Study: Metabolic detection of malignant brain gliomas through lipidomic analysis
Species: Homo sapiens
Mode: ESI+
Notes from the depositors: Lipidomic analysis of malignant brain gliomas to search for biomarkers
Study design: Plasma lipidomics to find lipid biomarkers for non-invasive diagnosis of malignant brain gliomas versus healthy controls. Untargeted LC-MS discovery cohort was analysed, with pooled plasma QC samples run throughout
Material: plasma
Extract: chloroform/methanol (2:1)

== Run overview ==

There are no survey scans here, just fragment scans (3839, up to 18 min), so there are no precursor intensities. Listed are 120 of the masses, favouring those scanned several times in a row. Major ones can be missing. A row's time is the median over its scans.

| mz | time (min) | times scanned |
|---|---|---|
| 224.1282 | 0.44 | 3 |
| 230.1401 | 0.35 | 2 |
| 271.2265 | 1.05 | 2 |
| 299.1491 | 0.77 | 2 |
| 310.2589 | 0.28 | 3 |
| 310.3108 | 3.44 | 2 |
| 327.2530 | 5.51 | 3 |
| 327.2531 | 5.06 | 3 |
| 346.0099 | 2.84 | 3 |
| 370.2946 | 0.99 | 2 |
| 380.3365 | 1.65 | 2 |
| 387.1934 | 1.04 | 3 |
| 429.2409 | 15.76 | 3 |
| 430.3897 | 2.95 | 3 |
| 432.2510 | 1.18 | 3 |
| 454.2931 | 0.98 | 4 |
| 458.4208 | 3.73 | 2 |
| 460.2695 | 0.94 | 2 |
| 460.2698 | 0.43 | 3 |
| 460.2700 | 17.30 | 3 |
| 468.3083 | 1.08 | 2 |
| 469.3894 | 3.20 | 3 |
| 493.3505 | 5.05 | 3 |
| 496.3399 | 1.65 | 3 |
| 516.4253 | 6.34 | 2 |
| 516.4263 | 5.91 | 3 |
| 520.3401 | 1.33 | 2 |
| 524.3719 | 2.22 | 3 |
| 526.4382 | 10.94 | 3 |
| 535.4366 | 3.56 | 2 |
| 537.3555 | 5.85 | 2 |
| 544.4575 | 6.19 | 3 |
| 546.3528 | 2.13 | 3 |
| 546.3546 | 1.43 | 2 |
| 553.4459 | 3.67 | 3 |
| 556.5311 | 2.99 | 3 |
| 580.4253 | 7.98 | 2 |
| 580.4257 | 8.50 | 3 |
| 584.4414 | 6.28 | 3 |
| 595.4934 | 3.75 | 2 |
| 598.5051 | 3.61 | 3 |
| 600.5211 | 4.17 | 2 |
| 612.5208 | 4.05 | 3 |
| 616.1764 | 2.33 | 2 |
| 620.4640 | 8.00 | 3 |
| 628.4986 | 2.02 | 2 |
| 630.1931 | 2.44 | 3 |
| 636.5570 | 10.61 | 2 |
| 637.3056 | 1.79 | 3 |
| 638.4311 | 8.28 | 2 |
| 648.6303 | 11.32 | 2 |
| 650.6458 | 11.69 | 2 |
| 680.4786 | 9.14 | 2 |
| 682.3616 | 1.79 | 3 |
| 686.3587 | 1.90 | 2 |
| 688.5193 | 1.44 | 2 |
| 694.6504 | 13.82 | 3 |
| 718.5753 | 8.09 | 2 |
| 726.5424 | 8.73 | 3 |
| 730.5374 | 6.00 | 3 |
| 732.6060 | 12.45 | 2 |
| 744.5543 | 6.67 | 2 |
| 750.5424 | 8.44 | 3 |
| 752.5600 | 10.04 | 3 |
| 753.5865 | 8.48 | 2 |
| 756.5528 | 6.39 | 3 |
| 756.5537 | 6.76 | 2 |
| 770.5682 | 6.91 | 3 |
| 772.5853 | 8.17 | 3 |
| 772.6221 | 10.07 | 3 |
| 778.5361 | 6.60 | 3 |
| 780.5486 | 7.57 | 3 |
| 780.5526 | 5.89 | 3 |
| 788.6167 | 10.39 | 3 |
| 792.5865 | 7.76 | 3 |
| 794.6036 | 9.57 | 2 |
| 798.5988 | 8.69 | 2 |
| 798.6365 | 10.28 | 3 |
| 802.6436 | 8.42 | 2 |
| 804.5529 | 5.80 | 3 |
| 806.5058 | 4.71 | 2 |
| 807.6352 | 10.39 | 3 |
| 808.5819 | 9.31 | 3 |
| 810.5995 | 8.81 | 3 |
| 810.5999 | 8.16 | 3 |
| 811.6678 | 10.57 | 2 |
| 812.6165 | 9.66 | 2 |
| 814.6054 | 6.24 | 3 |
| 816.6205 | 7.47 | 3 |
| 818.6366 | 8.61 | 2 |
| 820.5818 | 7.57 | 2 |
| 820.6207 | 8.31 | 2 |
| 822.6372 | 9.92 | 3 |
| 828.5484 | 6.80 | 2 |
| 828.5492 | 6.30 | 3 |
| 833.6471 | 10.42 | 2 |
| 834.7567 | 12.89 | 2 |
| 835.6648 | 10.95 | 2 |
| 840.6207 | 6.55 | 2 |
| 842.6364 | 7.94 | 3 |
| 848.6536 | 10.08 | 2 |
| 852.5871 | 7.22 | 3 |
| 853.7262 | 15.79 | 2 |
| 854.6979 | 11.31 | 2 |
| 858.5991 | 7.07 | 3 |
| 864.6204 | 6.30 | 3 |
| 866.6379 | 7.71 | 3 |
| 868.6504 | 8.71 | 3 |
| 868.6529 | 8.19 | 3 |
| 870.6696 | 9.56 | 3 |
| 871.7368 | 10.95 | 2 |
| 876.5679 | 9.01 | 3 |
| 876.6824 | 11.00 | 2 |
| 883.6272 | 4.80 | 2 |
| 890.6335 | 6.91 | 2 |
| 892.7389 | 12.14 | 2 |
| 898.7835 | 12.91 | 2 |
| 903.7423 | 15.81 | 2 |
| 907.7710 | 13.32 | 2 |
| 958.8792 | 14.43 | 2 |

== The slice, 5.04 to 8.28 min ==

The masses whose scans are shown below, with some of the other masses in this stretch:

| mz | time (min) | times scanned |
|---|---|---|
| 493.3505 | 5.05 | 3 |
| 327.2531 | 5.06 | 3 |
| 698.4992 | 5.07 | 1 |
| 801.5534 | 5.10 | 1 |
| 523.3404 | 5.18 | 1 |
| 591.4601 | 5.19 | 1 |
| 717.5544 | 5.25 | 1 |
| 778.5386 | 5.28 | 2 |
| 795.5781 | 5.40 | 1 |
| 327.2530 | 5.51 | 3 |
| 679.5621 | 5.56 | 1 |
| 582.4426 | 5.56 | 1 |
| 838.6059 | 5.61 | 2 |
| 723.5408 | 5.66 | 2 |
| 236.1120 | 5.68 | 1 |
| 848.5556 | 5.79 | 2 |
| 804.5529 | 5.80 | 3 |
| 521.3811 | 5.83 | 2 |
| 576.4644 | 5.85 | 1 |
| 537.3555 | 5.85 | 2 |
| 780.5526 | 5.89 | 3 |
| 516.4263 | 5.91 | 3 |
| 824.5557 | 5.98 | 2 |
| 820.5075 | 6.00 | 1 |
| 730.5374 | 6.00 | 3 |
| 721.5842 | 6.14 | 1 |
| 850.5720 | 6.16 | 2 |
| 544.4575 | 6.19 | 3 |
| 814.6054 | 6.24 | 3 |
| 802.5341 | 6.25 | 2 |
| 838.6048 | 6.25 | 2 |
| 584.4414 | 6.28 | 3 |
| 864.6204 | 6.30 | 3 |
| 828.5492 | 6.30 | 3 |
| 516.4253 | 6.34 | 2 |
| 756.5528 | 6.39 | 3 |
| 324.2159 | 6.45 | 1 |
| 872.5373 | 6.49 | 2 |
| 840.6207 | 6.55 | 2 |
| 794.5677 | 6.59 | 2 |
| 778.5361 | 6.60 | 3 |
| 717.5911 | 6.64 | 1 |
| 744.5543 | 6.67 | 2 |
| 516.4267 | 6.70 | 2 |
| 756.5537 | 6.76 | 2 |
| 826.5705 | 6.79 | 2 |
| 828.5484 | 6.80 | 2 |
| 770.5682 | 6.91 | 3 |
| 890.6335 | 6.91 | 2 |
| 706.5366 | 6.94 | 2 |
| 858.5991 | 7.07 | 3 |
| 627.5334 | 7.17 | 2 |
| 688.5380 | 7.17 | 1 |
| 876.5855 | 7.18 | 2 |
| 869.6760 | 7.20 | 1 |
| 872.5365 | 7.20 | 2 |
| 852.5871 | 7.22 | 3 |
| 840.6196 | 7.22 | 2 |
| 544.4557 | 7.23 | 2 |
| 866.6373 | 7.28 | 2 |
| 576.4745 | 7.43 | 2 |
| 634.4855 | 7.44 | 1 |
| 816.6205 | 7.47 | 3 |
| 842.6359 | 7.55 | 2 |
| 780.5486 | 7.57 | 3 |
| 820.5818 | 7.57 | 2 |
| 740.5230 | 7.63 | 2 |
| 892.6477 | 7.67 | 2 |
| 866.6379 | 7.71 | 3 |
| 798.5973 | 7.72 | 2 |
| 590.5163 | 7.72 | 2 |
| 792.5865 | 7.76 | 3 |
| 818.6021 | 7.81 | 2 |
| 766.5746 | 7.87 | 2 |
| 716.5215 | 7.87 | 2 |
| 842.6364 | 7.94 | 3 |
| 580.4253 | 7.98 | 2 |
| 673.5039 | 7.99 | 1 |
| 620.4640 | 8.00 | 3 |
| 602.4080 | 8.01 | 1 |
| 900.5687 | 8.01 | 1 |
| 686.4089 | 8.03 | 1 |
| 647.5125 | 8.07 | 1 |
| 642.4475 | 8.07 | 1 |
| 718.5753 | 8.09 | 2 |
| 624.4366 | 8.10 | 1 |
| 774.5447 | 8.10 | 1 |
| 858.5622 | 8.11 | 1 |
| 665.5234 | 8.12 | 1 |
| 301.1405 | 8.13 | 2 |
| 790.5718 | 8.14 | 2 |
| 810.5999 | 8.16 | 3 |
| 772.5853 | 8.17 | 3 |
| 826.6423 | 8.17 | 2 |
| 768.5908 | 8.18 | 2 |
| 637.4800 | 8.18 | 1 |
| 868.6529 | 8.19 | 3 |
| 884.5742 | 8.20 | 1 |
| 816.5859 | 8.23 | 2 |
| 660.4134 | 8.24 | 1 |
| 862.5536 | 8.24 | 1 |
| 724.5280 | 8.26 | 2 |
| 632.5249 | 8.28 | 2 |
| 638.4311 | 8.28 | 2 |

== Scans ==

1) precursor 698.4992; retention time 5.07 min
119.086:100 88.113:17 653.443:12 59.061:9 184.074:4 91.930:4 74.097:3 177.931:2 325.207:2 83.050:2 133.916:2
Mass differences fit C2H7N to 653.443. Small ions: 119.086 C9H11+, 88.113 C5H14N+, 59.061 C2H7N2+.

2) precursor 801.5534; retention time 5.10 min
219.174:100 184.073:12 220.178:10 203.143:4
Best ion formula, uncertain: C48H73N4O6+. Another ion of the same compound would help confirm this.
Peaks:
- 219.174 = C15H23O+
- 203.143 = C14H19O+

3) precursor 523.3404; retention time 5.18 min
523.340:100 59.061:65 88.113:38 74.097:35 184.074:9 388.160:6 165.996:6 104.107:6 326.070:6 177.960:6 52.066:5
The ion is C28H52KO6+. Another ion of the same compound would help confirm this. Much of the strong signal is not assigned to this ion.

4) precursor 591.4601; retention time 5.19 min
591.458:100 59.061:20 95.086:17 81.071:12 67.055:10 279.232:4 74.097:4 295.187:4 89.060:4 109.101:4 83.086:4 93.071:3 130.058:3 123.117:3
Small ions: 123.117 C9H15+, 109.101 C8H13+, 95.086 C7H11+, 93.071 C7H9+, 89.060 C4H9O2+, 83.086 C6H11+, 81.071 C6H9+, 74.097 C4H12N+, 67.055 C5H7+, 59.061 C2H7N2+.

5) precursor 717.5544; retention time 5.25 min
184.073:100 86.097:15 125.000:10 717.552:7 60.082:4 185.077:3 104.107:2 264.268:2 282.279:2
Best ion formula, uncertain: C39H78N2O7P+.
Peaks:
- 717.552 = C39H78N2O7P+ precursor
- 184.073 = C5H15NO4P+
- 125.000 = C2H6O4P+
- 86.097 = C5H12N+

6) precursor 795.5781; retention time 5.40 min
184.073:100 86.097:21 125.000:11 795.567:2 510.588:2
Likely the lipid PC 33:1;O2 (C41H80NO10P, [M+NH4]+).
Peaks:
- 184.073 = C5H15NO4P+
- 125.000 = C2H6O4P+
- 86.097 = C5H12N+

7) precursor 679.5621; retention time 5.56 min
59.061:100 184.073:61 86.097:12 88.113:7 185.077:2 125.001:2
Small ions: 88.113 C5H14N+, 86.097 C5H12N+, 59.061 C2H7N2+.

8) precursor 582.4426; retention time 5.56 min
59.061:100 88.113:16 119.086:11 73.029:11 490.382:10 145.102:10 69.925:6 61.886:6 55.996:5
Small ions: 145.102 C11H13+, 119.086 C9H11+, 88.113 C5H14N+, 73.029 C3H5O2+, 59.061 C2H7N2+.

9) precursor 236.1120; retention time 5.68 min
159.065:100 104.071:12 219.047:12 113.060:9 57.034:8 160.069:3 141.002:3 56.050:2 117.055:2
[M+NH4]+ of C9H14O6; probably triacetin, CC(=O)OCC(COC(C)=O)OC(C)=O or a near isomer.
Chance of each structure for C9H14O6 [M+NH4]+:
- triacetin, CC(=O)OCC(COC(C)=O)OC(C)=O (0.42)
- 1,1-diacetyloxypropan-2-yl acetate, CC(=O)OC(C)C(OC(C)=O)OC(C)=O (0.04)
- not listed (0.54)
Peaks:
- 159.065 = C7H11O4+ loss of C2H7NO2
- 113.060 = C6H9O2+ loss of C3H9NO4
- 57.034 = C3H5O+ loss of C6H13NO5

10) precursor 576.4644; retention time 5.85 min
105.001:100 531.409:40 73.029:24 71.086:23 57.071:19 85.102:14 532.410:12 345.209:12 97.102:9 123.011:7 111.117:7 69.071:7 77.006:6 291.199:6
Ion C32H66NO5S+, likely [M+NH4]+ of C32H62O5S; structure open. Likely class: Carboxylic acids and derivatives.
Chance of each structure for C32H62O5S [M+NH4]+:
- CCCCCCCCCCCCCCOC(=O)CCS(=O)CCC(=O)OCCCCCCCCCCCC (in silico) (0.20)
- not listed (0.80)
Peaks:
- 531.409 = C30H59O5S+ loss of C2H7N
- 291.199 = C15H31O3S+
- 123.011 = C3H7O3S+
- 111.117 = C8H15+
- 105.001 = C3H5O2S+
- 97.102 = C7H13+
- 85.102 = C6H13+
- 77.006 = C2H5OS+
- 73.029 = C3H5O2+
- 71.086 = C5H11+
- 69.071 = C5H9+
- 57.071 = C4H9+

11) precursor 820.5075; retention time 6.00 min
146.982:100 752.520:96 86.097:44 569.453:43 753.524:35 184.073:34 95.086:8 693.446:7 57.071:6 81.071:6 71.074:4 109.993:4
Small ions: 95.086 C7H11+, 86.097 C5H12N+, 81.071 C6H9+, 57.071 C4H9+.

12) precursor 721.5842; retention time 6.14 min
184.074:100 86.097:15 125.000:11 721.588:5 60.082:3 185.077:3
Small ions: 86.097 C5H12N+. Ranked ion formulas (unconfirmed): C39H82N2O7P+ 0.43.

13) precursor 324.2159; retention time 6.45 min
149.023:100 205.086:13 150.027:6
[M+NH4]+ of C18H26O4; a weak lead is 2-O-(3-methylbutyl) 1-O-pentyl benzene-1,2-dicarboxylate, CCCCCOC(=O)c1ccccc1C(=O)OCCC(C)C or something close to it. Likely class: Benzene and substituted derivatives.
Peaks:
- 149.023 = C8H5O3+

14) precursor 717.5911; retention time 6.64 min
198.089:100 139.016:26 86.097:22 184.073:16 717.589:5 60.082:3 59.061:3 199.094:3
Ion C40H82N2O6P+, likely [M]+ of C40H82N2O6P; structure open.
Peaks:
- 717.589 = C40H82N2O6P+ precursor
- 198.089 = C6H17NO4P+
- 184.073 = C5H15NO4P+
- 86.097 = C5H12N+

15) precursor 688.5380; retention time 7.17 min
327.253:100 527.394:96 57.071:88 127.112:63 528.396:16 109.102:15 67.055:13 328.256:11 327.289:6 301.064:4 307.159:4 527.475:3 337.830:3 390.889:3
[M+NH4]+ of C38H70O9; best candidate, uncertain: CCCCCCCC(=O)OCC(COCC(COC(=O)CCCCCCC)OC(=O)CCCCCCC)OC(=O)CCCCCCC. Likely class: Glycerolipids.
Chance of each structure for C38H70O9 [M+NH4]+:
- CCCCCCCC(=O)OCC(COCC(COC(=O)CCCCCCC)OC(=O)CCCCCCC)OC(=O)CCCCCCC (0.56)
- CCCCCCCC(=O)OCC(O)CC(CCCCCC)C(=O)OC(COC(=O)CCCCCCC)COC(=O)CCCCCCC (0.05)
- not listed (0.39)
Peaks:
- 527.394 = C30H55O7+ loss of C8H19NO2
- 327.289 = C20H39O3+
- 327.253 = C19H35O4+
- 127.112 = C8H15O+
- 109.102 = C8H13+
- 67.055 = C5H7+
- 57.071 = C4H9+

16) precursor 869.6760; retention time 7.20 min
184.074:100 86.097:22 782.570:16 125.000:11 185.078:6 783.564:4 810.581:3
Best ion formula, uncertain: C49H94N2O8P+.
Peaks:
- 782.570 = C44H81NO8P+ loss of C5H13N
- 184.074 = C5H15NO4P+
- 125.000 = C2H6O4P+
- 86.097 = C5H12N+

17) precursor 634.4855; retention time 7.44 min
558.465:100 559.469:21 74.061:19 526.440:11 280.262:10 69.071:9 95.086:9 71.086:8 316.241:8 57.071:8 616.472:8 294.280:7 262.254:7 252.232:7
Small ions: 95.086 C7H11+, 74.061 C3H8NO+, 71.086 C5H11+, 69.071 C5H9+, 57.071 C4H9+.

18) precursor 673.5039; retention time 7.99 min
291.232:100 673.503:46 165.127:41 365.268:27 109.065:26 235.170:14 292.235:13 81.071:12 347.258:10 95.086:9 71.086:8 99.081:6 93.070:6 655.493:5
[M+H]+ of C41H68O7; a weak lead is CCCCCc1cc(C)c(CCCCCCCCC(=O)OCC(CO)OC(=O)CCCCCCCCc2oc(CCCCC)cc2C)o1 or something close to it.
Chance of each structure for C41H68O7 [M+H]+:
- CCCCCc1cc(C)c(CCCCCCCCC(=O)OCC(CO)OC(=O)CCCCCCCCc2oc(CCCCC)cc2C)o1 (0.41)
- CCCCCc1cc(C)c(CCCCCCCCC(=O)OCC(CO)OC(=O)CCCCCCCCCCc2oc(CCC)cc2C)o1 (0.04)
- not listed (0.55)
Peaks:
- 673.503 = C41H69O7+ precursor
- 655.493 = C41H67O6+ loss of H2O
- 365.268 = C22H37O4+
- 347.258 = C22H35O3+
- 291.232 = C19H31O2+
- 235.170 = C15H23O2+
- 165.127 = C11H17O+
- 109.065 = C7H9O+
- 99.081 = C6H11O+
- 95.086 = C7H11+
- 93.070 = C7H9+
- 81.071 = C6H9+
- 71.086 = C5H11+

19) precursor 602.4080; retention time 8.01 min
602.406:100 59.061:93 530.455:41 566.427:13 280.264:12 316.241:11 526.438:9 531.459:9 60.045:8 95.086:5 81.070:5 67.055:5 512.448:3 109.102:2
Small ions: 95.086 C7H11+, 81.070 C6H9+, 67.055 C5H7+, 60.045 C2H6NO+, 59.061 C2H7N2+.

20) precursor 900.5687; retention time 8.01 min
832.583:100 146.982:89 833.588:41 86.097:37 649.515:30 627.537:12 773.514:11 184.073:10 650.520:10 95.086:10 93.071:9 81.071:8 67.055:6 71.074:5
Best ion formula, uncertain: C49H84NNaO10P+. Another ion of the same compound would help confirm this.
Peaks:
- 146.982 = C2H5NaO4P+
- 95.086 = C7H11+
- 93.071 = C7H9+
- 86.097 = C5H12N+
- 81.071 = C6H9+
- 67.055 = C5H7+

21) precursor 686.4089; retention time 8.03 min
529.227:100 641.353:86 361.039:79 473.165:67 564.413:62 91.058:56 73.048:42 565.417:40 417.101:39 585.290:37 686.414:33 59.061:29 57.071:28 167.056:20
Mass differences fit C2H7N to 641.353. Small ions: 59.061 C2H7N2+, 57.071 C4H9+.

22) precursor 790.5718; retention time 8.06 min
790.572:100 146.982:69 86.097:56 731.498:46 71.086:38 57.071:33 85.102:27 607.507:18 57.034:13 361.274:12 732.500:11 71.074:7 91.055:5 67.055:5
A weak lead: PC O-36:4, C44H82NO7P, [M+Na]+.
Peaks:
- 790.572 = C44H82NNaO7P+ precursor
- 731.498 = C41H73NaO7P+ loss of C3H9N
- 146.982 = C2H5NaO4P+
- 91.055 = C7H7+
- 86.097 = C5H12N+
- 85.102 = C6H13+
- 71.086 = C5H11+
- 67.055 = C5H7+
- 57.071 = C4H9+
- 57.034 = C3H5O+

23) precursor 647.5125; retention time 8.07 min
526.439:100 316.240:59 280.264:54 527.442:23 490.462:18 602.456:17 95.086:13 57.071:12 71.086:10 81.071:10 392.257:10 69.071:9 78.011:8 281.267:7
Mass differences fit C2H7N to 602.456. Small ions: 95.086 C7H11+, 81.071 C6H9+, 71.086 C5H11+, 69.071 C5H9+, 57.071 C4H9+. Ranked ion formulas (unconfirmed): C35H72N2O6P+ 0.20.

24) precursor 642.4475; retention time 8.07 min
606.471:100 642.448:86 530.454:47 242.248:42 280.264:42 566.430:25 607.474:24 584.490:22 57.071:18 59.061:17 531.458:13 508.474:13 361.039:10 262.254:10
Mass differences fit HCl to 606.471. Small ions: 59.061 C2H7N2+, 57.071 C4H9+.

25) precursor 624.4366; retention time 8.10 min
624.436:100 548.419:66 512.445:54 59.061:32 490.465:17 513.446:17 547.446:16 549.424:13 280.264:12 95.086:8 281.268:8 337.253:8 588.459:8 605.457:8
Best ion formula, uncertain: C34H64ClNNaO5+.
Peaks:
- 624.436 = C34H64ClNNaO5+ precursor
- 588.459 = C34H63NNaO5+ loss of HCl
- 548.419 = C32H60ClNNaO2+ loss of C2H4O3
- 95.086 = C7H11+

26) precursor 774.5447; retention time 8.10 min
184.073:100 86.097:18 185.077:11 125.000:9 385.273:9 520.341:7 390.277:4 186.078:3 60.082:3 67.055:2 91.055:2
The ion is C45H77NO7P+. Likely class: Glycerophospholipids. A better scan would help confirm this.
Peaks:
- 520.341 = C26H51NO7P+
- 184.073 = C5H15NO4P+
- 125.000 = C2H6O4P+
- 86.097 = C5H12N+

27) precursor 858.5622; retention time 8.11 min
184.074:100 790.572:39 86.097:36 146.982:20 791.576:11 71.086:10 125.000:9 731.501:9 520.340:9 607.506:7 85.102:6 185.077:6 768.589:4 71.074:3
Small ions: 86.097 C5H12N+, 85.102 C6H13+, 71.086 C5H11+.

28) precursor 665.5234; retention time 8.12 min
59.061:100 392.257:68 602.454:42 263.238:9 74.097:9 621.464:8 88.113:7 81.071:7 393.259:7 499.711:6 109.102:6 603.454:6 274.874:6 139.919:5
Small ions: 109.102 C8H13+, 88.113 C5H14N+, 81.071 C6H9+, 74.097 C4H12N+, 59.061 C2H7N2+. Ranked ion formulas (unconfirmed): C35H74N2O7P+ 0.36.

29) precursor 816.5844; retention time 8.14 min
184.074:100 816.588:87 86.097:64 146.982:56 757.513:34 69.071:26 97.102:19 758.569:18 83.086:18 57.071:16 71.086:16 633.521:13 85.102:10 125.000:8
Best ion formula, uncertain: C46H84NNaO7P+. Likely class: Glycerophospholipids.
Peaks:
- 816.588 = C46H84NNaO7P+ precursor
- 758.569 = C46H79O6P+•
- 757.513 = C43H75NaO7P+ loss of C3H9N
- 146.982 = C2H5NaO4P+
- 97.102 = C7H13+
- 86.097 = C5H12N+
- 85.102 = C6H13+
- 83.086 = C6H11+
- 71.086 = C5H11+
- 69.071 = C5H9+
- 57.071 = C4H9+

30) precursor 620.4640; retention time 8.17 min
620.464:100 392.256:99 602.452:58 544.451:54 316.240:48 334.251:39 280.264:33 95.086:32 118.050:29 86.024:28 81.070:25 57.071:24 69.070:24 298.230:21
Ranked ion formulas (unconfirmed): C35H62N3O6+ 0.69. If right, neutral C35H61N3O6, [M+H]+. If C35H62N3O6+: assigned ions: 602.452 C35H60N3O5+, 544.451 C33H58N3O3+, 392.256 C21H34N3O4+, 334.251 C19H32N3O2+, 316.240 C19H30N3O+, 298.230 C19H28N3+, 280.264 C18H34NO+, 118.050 C4H8NO3+, 95.086 C7H11+, 86.024 C3H4NO2+, 81.070 C6H9+, 69.070 C5H9+, 57.071 C4H9+.

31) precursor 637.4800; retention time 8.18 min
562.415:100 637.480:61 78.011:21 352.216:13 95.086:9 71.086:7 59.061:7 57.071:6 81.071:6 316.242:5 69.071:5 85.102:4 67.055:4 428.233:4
The ion is C39H66NaO5+. Another ion of the same compound would help confirm this.

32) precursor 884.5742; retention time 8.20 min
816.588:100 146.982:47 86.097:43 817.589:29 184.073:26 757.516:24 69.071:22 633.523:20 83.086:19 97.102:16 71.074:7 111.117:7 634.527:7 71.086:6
Small ions: 111.117 C8H15+, 97.102 C7H13+, 86.097 C5H12N+, 83.086 C6H11+, 71.086 C5H11+, 69.071 C5H9+.

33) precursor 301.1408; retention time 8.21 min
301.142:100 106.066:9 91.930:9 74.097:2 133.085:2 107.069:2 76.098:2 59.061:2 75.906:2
Small ions: 106.066 C7H8N+, 74.097 C4H12N+, 59.061 C2H7N2+.

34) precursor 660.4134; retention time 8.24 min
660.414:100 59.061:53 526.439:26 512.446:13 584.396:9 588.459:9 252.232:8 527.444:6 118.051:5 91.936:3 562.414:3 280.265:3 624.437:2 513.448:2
Small ions: 118.051 C4H8NO3+, 59.061 C2H7N2+.

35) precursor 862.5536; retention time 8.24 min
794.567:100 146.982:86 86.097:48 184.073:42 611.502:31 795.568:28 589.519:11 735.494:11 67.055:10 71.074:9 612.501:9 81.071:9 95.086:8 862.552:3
Small ions: 95.086 C7H11+, 86.097 C5H12N+, 81.071 C6H9+, 67.055 C5H7+.

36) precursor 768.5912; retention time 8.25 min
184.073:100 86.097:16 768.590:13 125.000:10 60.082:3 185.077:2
Elutes with scan 22, and together they fit one molecule, C44H82NO7P, as [M+Na]+ there and [M+H]+ here. Level 3: PC O-36:4 | C44H82NO7P | [M+H]+.
Peaks:
- 768.590 = C44H83NO7P+ precursor
- 184.073 = C5H15NO4P+
- 125.000 = C2H6O4P+
- 86.097 = C5H12N+

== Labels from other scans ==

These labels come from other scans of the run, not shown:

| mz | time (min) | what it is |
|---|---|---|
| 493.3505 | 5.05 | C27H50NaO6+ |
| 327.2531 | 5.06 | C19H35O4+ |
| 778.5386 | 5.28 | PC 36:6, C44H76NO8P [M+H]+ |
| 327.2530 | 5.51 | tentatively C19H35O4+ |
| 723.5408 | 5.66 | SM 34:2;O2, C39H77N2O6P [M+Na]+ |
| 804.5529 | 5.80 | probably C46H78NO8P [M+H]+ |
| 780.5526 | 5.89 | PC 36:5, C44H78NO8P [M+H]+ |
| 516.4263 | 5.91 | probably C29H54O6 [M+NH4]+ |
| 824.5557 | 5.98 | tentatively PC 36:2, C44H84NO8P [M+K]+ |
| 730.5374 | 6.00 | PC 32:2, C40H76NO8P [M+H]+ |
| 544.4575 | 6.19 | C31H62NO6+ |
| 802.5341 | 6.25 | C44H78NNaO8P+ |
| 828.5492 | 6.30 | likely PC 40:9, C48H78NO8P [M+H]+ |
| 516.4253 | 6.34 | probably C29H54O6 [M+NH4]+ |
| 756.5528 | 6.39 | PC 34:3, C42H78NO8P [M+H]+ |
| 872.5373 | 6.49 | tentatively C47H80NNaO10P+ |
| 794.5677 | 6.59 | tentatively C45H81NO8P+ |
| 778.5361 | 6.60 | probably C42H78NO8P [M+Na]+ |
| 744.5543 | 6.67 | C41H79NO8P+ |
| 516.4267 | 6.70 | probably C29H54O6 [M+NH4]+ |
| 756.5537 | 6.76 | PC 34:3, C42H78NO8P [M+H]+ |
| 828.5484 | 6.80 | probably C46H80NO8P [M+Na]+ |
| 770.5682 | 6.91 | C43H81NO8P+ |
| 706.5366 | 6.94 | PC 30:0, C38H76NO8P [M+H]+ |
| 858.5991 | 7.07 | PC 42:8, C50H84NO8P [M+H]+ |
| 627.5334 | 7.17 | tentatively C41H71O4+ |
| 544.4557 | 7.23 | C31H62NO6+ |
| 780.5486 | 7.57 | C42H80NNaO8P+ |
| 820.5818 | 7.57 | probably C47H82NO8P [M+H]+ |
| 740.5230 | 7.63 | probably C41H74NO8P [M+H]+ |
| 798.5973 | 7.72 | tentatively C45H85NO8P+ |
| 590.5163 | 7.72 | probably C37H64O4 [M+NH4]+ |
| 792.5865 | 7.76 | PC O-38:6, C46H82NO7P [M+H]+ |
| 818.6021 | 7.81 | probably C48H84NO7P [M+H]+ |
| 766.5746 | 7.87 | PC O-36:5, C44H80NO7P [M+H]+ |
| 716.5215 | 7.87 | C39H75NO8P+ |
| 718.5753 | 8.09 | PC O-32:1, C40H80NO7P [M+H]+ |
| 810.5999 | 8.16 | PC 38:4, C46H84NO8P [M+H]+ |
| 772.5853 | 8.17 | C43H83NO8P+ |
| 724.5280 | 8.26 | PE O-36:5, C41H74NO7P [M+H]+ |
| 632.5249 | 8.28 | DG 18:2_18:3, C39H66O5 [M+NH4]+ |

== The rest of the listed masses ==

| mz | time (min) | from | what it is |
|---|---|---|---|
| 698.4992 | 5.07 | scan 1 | not assigned |
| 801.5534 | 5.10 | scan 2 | tentatively C48H73N4O6+ |
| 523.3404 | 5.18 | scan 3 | probably C28H52KO6+ (the spectrum may be mixed) |
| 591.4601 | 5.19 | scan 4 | not assigned |
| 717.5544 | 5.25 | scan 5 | tentatively C39H78N2O7P+ |
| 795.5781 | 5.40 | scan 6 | likely PC 33:1;O2, C41H80NO10P [M+NH4]+ |
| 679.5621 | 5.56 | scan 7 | not assigned |
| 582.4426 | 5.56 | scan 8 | not assigned |
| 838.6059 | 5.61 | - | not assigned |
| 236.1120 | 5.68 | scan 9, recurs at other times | likely triacetin or an isomer, C9H14O6 [M+NH4]+ (perhaps background, or a peak's tail) |
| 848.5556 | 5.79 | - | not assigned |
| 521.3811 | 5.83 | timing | probably [M+Na]+ of the molecule that gives 516.4263 (C29H54O6) |
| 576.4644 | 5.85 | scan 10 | probably C32H62O5S [M+NH4]+ |
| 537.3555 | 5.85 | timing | probably [M+K]+ of the molecule that gives 516.4263 (C29H54O6) |
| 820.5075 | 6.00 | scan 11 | not assigned |
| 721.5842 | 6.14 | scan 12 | not assigned |
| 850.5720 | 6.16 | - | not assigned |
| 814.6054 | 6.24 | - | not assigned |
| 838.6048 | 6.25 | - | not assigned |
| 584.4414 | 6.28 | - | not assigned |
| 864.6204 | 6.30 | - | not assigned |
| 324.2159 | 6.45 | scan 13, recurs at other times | tentatively 2-O-(3-methylbutyl) 1-O-pentyl benzene-1,2-dicarboxylate or an isomer, C18H26O4 [M+NH4]+, usually a lab contaminant (perhaps background, or a peak's tail) |
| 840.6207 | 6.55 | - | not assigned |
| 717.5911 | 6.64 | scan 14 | probably C40H82N2O6P [M]+ |
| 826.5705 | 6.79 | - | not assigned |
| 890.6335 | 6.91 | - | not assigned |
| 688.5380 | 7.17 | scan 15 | tentatively CCCCCCCC(=O)OCC(COCC(COC(=O)CCCCCCC)OC(=O)CCCCCCC)OC(=O)CCCCCCC, C38H70O9 [M+NH4]+, usually a lab contaminant |
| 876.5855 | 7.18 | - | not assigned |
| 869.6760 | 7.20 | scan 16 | tentatively C49H94N2O8P+ |
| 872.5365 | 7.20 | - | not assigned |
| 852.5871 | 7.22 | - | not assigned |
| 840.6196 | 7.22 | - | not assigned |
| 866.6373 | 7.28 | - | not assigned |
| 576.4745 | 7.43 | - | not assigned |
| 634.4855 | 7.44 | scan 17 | not assigned |
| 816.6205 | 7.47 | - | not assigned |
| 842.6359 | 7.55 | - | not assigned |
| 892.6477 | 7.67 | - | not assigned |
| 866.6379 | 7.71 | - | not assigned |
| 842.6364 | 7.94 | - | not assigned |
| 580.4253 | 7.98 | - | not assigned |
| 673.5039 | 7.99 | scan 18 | tentatively CCCCCc1cc(C)c(CCCCCCCCC(=O)OCC(CO)OC(=O)CCCCCCCCc2oc(CCCCC)cc2C)o1 or an isomer, C41H68O7 [M+H]+ |
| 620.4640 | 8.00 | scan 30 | not assigned |
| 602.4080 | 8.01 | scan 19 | not assigned |
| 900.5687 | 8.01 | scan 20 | tentatively C49H84NNaO10P+ |
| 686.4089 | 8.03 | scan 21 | not assigned |
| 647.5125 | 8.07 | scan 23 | not assigned |
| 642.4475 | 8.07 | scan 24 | not assigned |
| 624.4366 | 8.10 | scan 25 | tentatively C34H64ClNNaO5+ |
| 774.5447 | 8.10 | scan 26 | probably C45H77NO7P+ |
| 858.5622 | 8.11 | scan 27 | not assigned |
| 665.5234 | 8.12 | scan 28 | not assigned |
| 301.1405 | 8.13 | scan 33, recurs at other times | not assigned (perhaps background, or a peak's tail) |
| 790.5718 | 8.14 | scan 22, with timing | probably [M+Na]+ of the molecule that gives 768.5908 (PC O-36:4) |
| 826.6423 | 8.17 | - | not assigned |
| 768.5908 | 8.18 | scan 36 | PC O-36:4, C44H82NO7P [M+H]+ |
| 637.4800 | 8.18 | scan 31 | probably C39H66NaO5+ |
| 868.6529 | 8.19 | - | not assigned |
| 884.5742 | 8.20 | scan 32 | not assigned |
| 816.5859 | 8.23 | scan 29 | tentatively C46H84NNaO7P+ |
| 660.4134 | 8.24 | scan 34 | not assigned |
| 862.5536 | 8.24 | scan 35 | not assigned |
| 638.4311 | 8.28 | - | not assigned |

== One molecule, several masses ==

- At 5.91 min, 3 masses probably come from one molecule, C29H54O6: 516.4263 [M+NH4]+, 521.3811 [M+Na]+ and 537.3555 [M+K]+.
- At 8.18 min, 2 masses probably come from one molecule, PC O-36:4 (C44H82NO7P): 768.5908 [M+H]+ and 790.5718 [M+Na]+.